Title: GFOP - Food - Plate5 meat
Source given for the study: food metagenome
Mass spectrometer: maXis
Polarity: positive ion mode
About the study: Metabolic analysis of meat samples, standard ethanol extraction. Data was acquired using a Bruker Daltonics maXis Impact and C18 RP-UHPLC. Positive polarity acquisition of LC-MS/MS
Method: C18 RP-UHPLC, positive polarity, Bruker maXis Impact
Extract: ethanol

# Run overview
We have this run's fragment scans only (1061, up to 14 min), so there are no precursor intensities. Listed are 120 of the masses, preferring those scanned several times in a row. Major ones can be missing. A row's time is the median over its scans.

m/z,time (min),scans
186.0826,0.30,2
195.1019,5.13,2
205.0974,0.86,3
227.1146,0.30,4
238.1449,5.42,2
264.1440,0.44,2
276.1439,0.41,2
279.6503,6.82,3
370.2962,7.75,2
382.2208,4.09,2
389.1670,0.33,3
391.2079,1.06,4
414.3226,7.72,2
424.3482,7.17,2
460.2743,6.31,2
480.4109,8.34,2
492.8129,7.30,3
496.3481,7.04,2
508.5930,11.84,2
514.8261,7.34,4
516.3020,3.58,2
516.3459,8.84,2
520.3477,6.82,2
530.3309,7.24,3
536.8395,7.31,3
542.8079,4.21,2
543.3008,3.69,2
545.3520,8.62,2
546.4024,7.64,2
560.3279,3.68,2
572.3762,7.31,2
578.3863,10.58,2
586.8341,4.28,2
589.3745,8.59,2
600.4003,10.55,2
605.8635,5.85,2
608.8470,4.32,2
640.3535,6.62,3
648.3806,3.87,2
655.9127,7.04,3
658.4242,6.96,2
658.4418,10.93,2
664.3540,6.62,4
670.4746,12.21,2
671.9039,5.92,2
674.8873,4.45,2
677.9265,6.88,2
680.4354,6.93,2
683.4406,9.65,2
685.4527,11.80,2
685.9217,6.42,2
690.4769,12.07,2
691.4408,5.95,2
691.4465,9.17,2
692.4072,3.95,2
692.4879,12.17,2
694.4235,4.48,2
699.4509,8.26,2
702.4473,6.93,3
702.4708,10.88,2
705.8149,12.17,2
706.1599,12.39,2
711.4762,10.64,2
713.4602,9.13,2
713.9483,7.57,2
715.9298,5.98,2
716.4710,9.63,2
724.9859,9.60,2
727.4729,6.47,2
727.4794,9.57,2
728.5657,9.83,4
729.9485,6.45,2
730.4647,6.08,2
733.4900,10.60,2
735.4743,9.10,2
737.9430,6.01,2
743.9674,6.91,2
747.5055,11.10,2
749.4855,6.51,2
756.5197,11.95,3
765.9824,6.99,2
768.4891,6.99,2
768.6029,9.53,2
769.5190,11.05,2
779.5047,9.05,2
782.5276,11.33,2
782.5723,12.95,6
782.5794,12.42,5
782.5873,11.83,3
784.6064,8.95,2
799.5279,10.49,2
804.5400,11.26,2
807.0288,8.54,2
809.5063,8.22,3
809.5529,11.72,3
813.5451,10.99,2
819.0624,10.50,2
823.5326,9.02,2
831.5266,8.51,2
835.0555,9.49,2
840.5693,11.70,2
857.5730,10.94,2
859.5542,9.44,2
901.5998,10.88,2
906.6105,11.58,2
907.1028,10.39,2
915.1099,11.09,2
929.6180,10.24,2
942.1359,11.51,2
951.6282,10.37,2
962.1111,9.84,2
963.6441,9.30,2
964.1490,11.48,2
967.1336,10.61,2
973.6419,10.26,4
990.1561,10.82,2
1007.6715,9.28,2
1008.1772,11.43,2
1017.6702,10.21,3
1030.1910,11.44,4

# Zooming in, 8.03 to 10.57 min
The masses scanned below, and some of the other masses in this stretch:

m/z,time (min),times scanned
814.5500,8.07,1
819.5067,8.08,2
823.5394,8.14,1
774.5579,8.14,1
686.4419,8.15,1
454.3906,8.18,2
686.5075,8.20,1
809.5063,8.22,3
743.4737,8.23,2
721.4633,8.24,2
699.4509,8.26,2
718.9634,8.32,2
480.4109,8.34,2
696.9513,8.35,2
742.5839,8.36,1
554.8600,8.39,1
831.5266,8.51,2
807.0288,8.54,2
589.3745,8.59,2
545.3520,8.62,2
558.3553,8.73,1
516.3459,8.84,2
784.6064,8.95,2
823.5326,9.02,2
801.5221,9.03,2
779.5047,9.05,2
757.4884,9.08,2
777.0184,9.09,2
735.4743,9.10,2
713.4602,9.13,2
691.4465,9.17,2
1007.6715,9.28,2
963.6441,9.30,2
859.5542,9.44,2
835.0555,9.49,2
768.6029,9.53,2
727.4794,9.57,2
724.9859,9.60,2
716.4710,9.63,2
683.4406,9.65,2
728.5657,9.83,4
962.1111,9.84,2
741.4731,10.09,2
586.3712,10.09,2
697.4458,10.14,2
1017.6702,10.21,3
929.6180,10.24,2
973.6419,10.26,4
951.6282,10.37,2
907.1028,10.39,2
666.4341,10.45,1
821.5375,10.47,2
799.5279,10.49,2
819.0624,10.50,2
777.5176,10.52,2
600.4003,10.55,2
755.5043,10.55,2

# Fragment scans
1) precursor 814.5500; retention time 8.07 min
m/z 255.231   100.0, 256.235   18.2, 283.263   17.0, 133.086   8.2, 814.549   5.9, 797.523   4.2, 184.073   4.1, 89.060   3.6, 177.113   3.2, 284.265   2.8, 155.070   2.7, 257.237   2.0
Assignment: Tentative composition C40H80NO15+. (p = 0.65).
Annotated peaks: m/z 255.231 C16H31O2+; m/z 283.263 C18H35O2+; m/z 797.523 C40H77O15+ (loss of NH3); m/z 814.549 precursor
Ranked candidates for C40H76O15 [M+NH4]+: CCCCCCCCCCCCCC(=O)OCCOCCOCCOCCOCCOCCOCCOCCOCCOCCOC(=O)CCCCC(=O)O (in silico) (0.16); none of these (0.84)

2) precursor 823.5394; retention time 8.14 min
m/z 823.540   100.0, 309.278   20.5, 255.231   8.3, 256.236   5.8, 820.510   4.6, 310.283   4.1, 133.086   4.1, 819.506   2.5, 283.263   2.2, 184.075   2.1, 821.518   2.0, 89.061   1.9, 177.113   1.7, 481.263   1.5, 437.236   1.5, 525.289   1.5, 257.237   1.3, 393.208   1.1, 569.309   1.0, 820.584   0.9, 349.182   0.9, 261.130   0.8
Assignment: [M+Na]+ of C40H80O15; a weak lead is CCCCCCCCCCCCCC(=O)OCCOCCOCCOCCOCCOCCOCCOCCOCCOCCOCCOCCOCCO or something close to it. This ion alone may not settle the call. (p = 0.67).
Annotated peaks: m/z 89.061 C4H9O2+; m/z 177.113 C8H17O4+; m/z 255.231 C16H31O2+; m/z 283.263 C18H35O2+; m/z 823.540 precursor

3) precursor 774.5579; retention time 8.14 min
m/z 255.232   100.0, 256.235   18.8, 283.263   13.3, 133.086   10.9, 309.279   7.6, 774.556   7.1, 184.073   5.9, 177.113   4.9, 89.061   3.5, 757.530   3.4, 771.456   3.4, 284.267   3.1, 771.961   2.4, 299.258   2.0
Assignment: Ion C38H80NO14+, likely [M+NH4]+ of C38H76O14; structure open. A better scan would help confirm this. (p = 0.71).
Annotated peaks: m/z 177.113 C8H17O4+; m/z 255.232 C16H31O2+; m/z 283.263 C18H35O2+; m/z 309.279 C20H37O2+; m/z 774.556 precursor
Ranked candidates for C38H76O14 [M+NH4]+: CCCCCCCCCCCCCC(=O)OCCOCCOCCOCCOCCOCCOCCOCCOCCOCCOCCOCCO (0.44); none of these (0.56)

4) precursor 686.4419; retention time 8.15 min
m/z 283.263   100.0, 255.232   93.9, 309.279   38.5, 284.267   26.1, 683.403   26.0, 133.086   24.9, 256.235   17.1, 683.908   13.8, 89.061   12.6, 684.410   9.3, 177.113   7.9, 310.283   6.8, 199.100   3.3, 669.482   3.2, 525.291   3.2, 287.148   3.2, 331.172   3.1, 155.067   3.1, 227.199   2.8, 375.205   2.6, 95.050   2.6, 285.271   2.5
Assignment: Fragments with one fitting formula: 89.061 C4H9O2+. Tentative formulas, best first: C36H65NO9P+ 0.11. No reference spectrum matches.

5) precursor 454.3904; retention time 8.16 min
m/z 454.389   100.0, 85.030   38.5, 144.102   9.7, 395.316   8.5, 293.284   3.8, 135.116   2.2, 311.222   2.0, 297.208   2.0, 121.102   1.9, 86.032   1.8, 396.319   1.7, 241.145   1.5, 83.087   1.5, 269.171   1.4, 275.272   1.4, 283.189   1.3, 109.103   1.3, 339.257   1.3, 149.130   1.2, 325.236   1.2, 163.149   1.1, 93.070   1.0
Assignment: [M+H]+ of CAR 20:1, C27H51NO4 (rule-based lipid annotation).
Annotated peaks: m/z 85.030 C4H5O2+; m/z 121.102 C9H13+; m/z 135.116 C10H15+; m/z 144.102 C7H14NO2+; m/z 293.284 C20H37O+; m/z 297.208 C17H29O4+; m/z 311.222 C18H31O4+; m/z 395.316 C24H43O4+ (loss of C3H9N); m/z 454.389 precursor

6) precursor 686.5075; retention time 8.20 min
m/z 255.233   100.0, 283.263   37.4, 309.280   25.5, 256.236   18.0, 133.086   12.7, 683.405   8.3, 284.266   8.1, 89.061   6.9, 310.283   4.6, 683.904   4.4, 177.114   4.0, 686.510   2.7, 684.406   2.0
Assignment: Tentative composition C34H72NO12+. The call may need more than this one scan. (p = 0.56).
Annotated peaks: m/z 89.061 C4H9O2+; m/z 177.114 C8H17O4+; m/z 255.233 C16H31O2+; m/z 283.263 C18H35O2+; m/z 309.280 C20H37O2+; m/z 686.510 precursor
Ranked candidates for C34H68O12 [M+NH4]+: CCCCCCCCCCCCOCCOCCOCCOCCOCCOCCOCCOCCOCCOCCOC(C)=O (0.23); none of these (0.77)

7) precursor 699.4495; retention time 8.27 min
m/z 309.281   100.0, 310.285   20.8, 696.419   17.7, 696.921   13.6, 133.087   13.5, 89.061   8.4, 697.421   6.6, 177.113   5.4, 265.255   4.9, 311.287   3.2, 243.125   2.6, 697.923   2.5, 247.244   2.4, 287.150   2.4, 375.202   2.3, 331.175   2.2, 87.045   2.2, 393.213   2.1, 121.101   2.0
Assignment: Fragments with one fitting formula: 89.061 C4H9O2+. Tentative formulas, best first: C41H63O9+ 0.18. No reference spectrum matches.

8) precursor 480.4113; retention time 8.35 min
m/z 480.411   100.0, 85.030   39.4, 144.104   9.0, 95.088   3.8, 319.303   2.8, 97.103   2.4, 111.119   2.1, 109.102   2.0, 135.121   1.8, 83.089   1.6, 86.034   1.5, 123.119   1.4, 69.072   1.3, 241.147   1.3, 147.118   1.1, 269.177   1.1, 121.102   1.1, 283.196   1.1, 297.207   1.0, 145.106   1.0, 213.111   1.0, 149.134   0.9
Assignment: Composition C29H54NO4+; not identified further. (p = 1.00).
Annotated peaks: m/z 85.030 C4H5O2+; m/z 97.103 C7H13+; m/z 109.102 C8H13+; m/z 144.104 C7H14NO2+; m/z 319.303 C22H39O+; m/z 480.411 precursor

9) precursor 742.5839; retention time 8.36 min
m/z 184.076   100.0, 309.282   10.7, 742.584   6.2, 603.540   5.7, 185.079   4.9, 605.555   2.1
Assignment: Ion C42H81NO7P+, likely [M+H]+ of C42H80NO7P; structure open. (p = 0.94).
Annotated peaks: m/z 309.282 C20H37O2+; m/z 603.540 C39H71O4+; m/z 742.584 precursor

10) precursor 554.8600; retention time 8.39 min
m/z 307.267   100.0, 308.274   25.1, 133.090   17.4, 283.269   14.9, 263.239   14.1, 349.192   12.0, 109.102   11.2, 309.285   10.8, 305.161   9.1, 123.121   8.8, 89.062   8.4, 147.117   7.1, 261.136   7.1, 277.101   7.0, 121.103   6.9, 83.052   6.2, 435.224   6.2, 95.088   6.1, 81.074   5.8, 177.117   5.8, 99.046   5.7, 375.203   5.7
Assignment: Fragments with one fitting formula: 121.103 C9H13+, 89.062 C4H9O2+. No formula scored well. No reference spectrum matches.

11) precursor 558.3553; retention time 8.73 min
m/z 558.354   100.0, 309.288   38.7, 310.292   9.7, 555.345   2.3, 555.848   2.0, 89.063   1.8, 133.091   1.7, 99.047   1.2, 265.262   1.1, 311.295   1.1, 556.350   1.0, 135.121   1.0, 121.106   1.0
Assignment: Tentative composition C27H54NNaO7P+. The call may need more than this one scan.

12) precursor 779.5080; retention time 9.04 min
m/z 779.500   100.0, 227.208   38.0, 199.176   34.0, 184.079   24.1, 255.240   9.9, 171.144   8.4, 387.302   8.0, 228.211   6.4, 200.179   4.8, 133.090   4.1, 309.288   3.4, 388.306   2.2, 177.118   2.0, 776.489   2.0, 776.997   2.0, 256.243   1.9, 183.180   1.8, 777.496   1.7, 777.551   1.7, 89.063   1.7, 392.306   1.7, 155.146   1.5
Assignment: Tentative composition C42H77KO8P+. This ion alone may not settle the call.

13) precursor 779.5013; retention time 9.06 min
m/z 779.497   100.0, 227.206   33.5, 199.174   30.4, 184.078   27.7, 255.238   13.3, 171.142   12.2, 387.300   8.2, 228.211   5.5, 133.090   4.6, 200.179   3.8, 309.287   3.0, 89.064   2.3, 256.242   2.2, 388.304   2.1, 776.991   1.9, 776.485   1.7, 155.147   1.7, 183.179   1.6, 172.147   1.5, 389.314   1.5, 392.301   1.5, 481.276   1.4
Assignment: Tentative composition C42H77KO8P+. This ion alone may not settle the call.

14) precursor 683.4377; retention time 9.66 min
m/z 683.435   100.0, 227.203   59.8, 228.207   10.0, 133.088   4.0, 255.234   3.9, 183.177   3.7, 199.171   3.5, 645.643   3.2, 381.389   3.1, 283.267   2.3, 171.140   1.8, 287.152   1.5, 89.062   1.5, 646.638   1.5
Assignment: Tentative formulas, best first: C37H63O11+ 0.29. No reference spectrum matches.

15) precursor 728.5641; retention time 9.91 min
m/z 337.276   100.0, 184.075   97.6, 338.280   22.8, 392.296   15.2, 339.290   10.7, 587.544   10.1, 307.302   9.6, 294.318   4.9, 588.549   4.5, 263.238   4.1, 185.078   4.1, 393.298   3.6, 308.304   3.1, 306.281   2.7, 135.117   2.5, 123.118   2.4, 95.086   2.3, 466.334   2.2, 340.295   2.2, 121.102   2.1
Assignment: Composition C41H79NO7P+; not identified further. (p = 0.94).
Annotated peaks: m/z 263.238 C18H31O+; m/z 294.318 C20H40N+; m/z 307.302 C21H39O+; m/z 337.276 C21H37O3+; m/z 339.290 C21H39O3+; m/z 587.544 C39H71O3+

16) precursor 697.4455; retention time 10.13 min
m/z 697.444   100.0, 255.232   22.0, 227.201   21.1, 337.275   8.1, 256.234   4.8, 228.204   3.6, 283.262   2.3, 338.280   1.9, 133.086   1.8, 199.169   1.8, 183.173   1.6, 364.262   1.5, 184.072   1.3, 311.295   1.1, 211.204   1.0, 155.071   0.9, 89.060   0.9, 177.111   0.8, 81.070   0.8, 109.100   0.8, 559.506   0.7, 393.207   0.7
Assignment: Tentative formulas, best first: C38H66O9P+ 0.22. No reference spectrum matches.

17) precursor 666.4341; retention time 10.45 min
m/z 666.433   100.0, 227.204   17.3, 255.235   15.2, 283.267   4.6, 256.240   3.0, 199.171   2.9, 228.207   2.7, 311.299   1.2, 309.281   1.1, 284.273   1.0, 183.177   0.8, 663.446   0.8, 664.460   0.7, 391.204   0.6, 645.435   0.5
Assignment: Tentative composition C29H64NO15+. The call may need more than this one scan.

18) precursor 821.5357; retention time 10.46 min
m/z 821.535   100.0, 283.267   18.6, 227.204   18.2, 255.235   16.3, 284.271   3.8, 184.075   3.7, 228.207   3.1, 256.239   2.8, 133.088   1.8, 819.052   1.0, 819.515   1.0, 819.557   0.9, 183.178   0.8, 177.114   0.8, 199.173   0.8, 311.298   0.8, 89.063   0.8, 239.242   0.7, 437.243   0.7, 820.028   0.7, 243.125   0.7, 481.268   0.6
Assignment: Tentative composition C44H79NaO10P+. This ion alone may not settle the call. (p = 0.54).
Annotated peaks: m/z 227.204 C14H27O2+; m/z 255.235 C16H31O2+; m/z 283.267 C18H35O2+; m/z 311.298 C20H39O2+; m/z 821.535 precursor

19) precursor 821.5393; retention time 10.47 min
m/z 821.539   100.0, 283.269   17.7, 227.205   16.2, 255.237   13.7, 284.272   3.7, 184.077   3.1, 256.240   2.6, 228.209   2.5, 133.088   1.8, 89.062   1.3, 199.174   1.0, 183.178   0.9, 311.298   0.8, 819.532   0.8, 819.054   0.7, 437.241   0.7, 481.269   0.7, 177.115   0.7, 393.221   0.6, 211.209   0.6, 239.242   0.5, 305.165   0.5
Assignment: Tentative composition C44H79NaO10P+. This ion alone may not settle the call.

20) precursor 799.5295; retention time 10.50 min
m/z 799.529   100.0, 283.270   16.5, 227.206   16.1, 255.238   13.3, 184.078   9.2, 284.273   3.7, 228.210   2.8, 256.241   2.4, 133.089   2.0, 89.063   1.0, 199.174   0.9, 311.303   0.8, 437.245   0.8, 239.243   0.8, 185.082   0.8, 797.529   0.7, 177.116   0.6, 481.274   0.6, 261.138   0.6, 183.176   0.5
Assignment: Composition C45H77NaO8P+; not identified further. This ion alone may not settle the call.

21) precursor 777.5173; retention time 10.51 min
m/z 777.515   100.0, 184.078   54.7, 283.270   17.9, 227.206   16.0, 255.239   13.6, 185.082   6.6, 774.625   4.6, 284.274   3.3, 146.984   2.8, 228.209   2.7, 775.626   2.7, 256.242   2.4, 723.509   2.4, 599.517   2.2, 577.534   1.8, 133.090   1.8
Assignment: Tentative composition C43H74N2O8P+. This ion alone may not settle the call. (p = 0.67).
Annotated peaks: m/z 146.984 C4H4O4P+; m/z 184.078 C12H10NO+; m/z 723.509 C40H72N2O7P+ (loss of C3H2O); m/z 777.515 precursor

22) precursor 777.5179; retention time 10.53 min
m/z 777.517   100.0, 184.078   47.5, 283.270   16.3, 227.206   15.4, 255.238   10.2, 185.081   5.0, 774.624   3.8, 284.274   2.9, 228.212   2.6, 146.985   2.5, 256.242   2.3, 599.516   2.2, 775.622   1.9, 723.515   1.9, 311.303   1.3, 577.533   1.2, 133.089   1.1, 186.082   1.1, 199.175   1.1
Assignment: Tentative composition C43H74N2O8P+. This ion alone may not settle the call. (p = 0.69).
Annotated peaks: m/z 146.985 C4H4O4P+; m/z 184.078 C12H10NO+; m/z 777.517 precursor

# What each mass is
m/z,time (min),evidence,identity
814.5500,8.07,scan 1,tentatively C40H80NO15+
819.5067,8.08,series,"probably a PEG-type polymer or detergent, in a series 44.026 Da apart in neutral mass"
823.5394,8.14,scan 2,"tentatively CCCCCCCCCCCCCC(=O)OCCOCCOCCOCCOCCOCCOCCOCCOCCOCCOCCOCCOCCO or an isomer, C40H80O15 [M+Na]+, usually a lab contaminant"
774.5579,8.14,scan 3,probably C38H76O14 [M+NH4]+
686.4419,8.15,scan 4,unknown
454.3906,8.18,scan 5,"CAR 20:1, C27H51NO4 [M+H]+"
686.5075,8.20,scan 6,tentatively C34H72NO12+
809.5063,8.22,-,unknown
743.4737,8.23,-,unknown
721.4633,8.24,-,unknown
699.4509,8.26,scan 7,unknown
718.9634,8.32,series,"probably a PEG-type polymer or detergent, in a series 44.026 Da apart in neutral mass"
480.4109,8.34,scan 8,C29H54NO4+
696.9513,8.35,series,"probably a PEG-type polymer or detergent, in a series 44.026 Da apart in neutral mass"
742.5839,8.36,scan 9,probably C42H80NO7P [M+H]+
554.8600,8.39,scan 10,unknown
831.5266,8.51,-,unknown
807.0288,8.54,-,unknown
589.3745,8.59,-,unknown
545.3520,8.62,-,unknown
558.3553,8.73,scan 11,"tentatively C27H54NNaO7P+, in a PEG-type series, so probably a contaminant"
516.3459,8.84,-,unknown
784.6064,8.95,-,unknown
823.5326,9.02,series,"probably a PEG-type polymer or detergent, in a series 44.026 Da apart in neutral mass"
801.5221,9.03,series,"probably a PEG-type polymer or detergent, in a series 44.026 Da apart in neutral mass"
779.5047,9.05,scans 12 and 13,"tentatively C42H77KO8P+, in a PEG-type series, so probably a contaminant"
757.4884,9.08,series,"probably a PEG-type polymer or detergent, in a series 44.026 Da apart in neutral mass"
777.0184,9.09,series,"probably a PEG-type polymer or detergent, in a series 44.026 Da apart in neutral mass"
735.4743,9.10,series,"probably a PEG-type polymer or detergent, in a series 44.026 Da apart in neutral mass"
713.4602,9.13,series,"probably a PEG-type polymer or detergent, in a series 44.026 Da apart in neutral mass"
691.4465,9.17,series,"probably a PEG-type polymer or detergent, in a series 44.026 Da apart in neutral mass"
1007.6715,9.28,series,"probably a PEG-type polymer or detergent, in a series 44.026 Da apart in neutral mass"
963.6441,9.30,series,"probably a PEG-type polymer or detergent, in a series 44.026 Da apart in neutral mass"
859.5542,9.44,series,"probably a PEG-type polymer or detergent, in a series 44.026 Da apart in neutral mass"
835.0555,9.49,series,"probably a PEG-type polymer or detergent, in a series 44.026 Da apart in neutral mass"
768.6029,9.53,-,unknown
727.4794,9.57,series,"probably a PEG-type polymer or detergent, in a series 44.026 Da apart in neutral mass"
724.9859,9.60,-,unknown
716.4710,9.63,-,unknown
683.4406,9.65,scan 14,unknown
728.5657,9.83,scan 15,C41H79NO7P+
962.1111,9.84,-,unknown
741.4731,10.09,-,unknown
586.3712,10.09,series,"probably a PEG-type polymer or detergent, in a series 44.026 Da apart in neutral mass"
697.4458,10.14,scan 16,unknown
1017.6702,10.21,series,"probably a PEG-type polymer or detergent, in a series 44.026 Da apart in neutral mass"
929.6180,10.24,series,"probably a PEG-type polymer or detergent, in a series 44.026 Da apart in neutral mass"
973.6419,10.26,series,"probably a PEG-type polymer or detergent, in a series 44.026 Da apart in neutral mass"
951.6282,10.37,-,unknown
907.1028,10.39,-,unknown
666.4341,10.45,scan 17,tentatively C29H64NO15+
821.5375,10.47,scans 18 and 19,"tentatively C44H79NaO10P+, in a PEG-type series, so probably a contaminant"
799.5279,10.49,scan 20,"probably C45H77NaO8P+, in a PEG-type series, so probably a contaminant"
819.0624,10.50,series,"probably a PEG-type polymer or detergent, in a series 44.026 Da apart in neutral mass"
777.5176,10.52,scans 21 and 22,tentatively C43H74N2O8P+
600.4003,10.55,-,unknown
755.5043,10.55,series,"probably a PEG-type polymer or detergent, in a series 44.026 Da apart in neutral mass"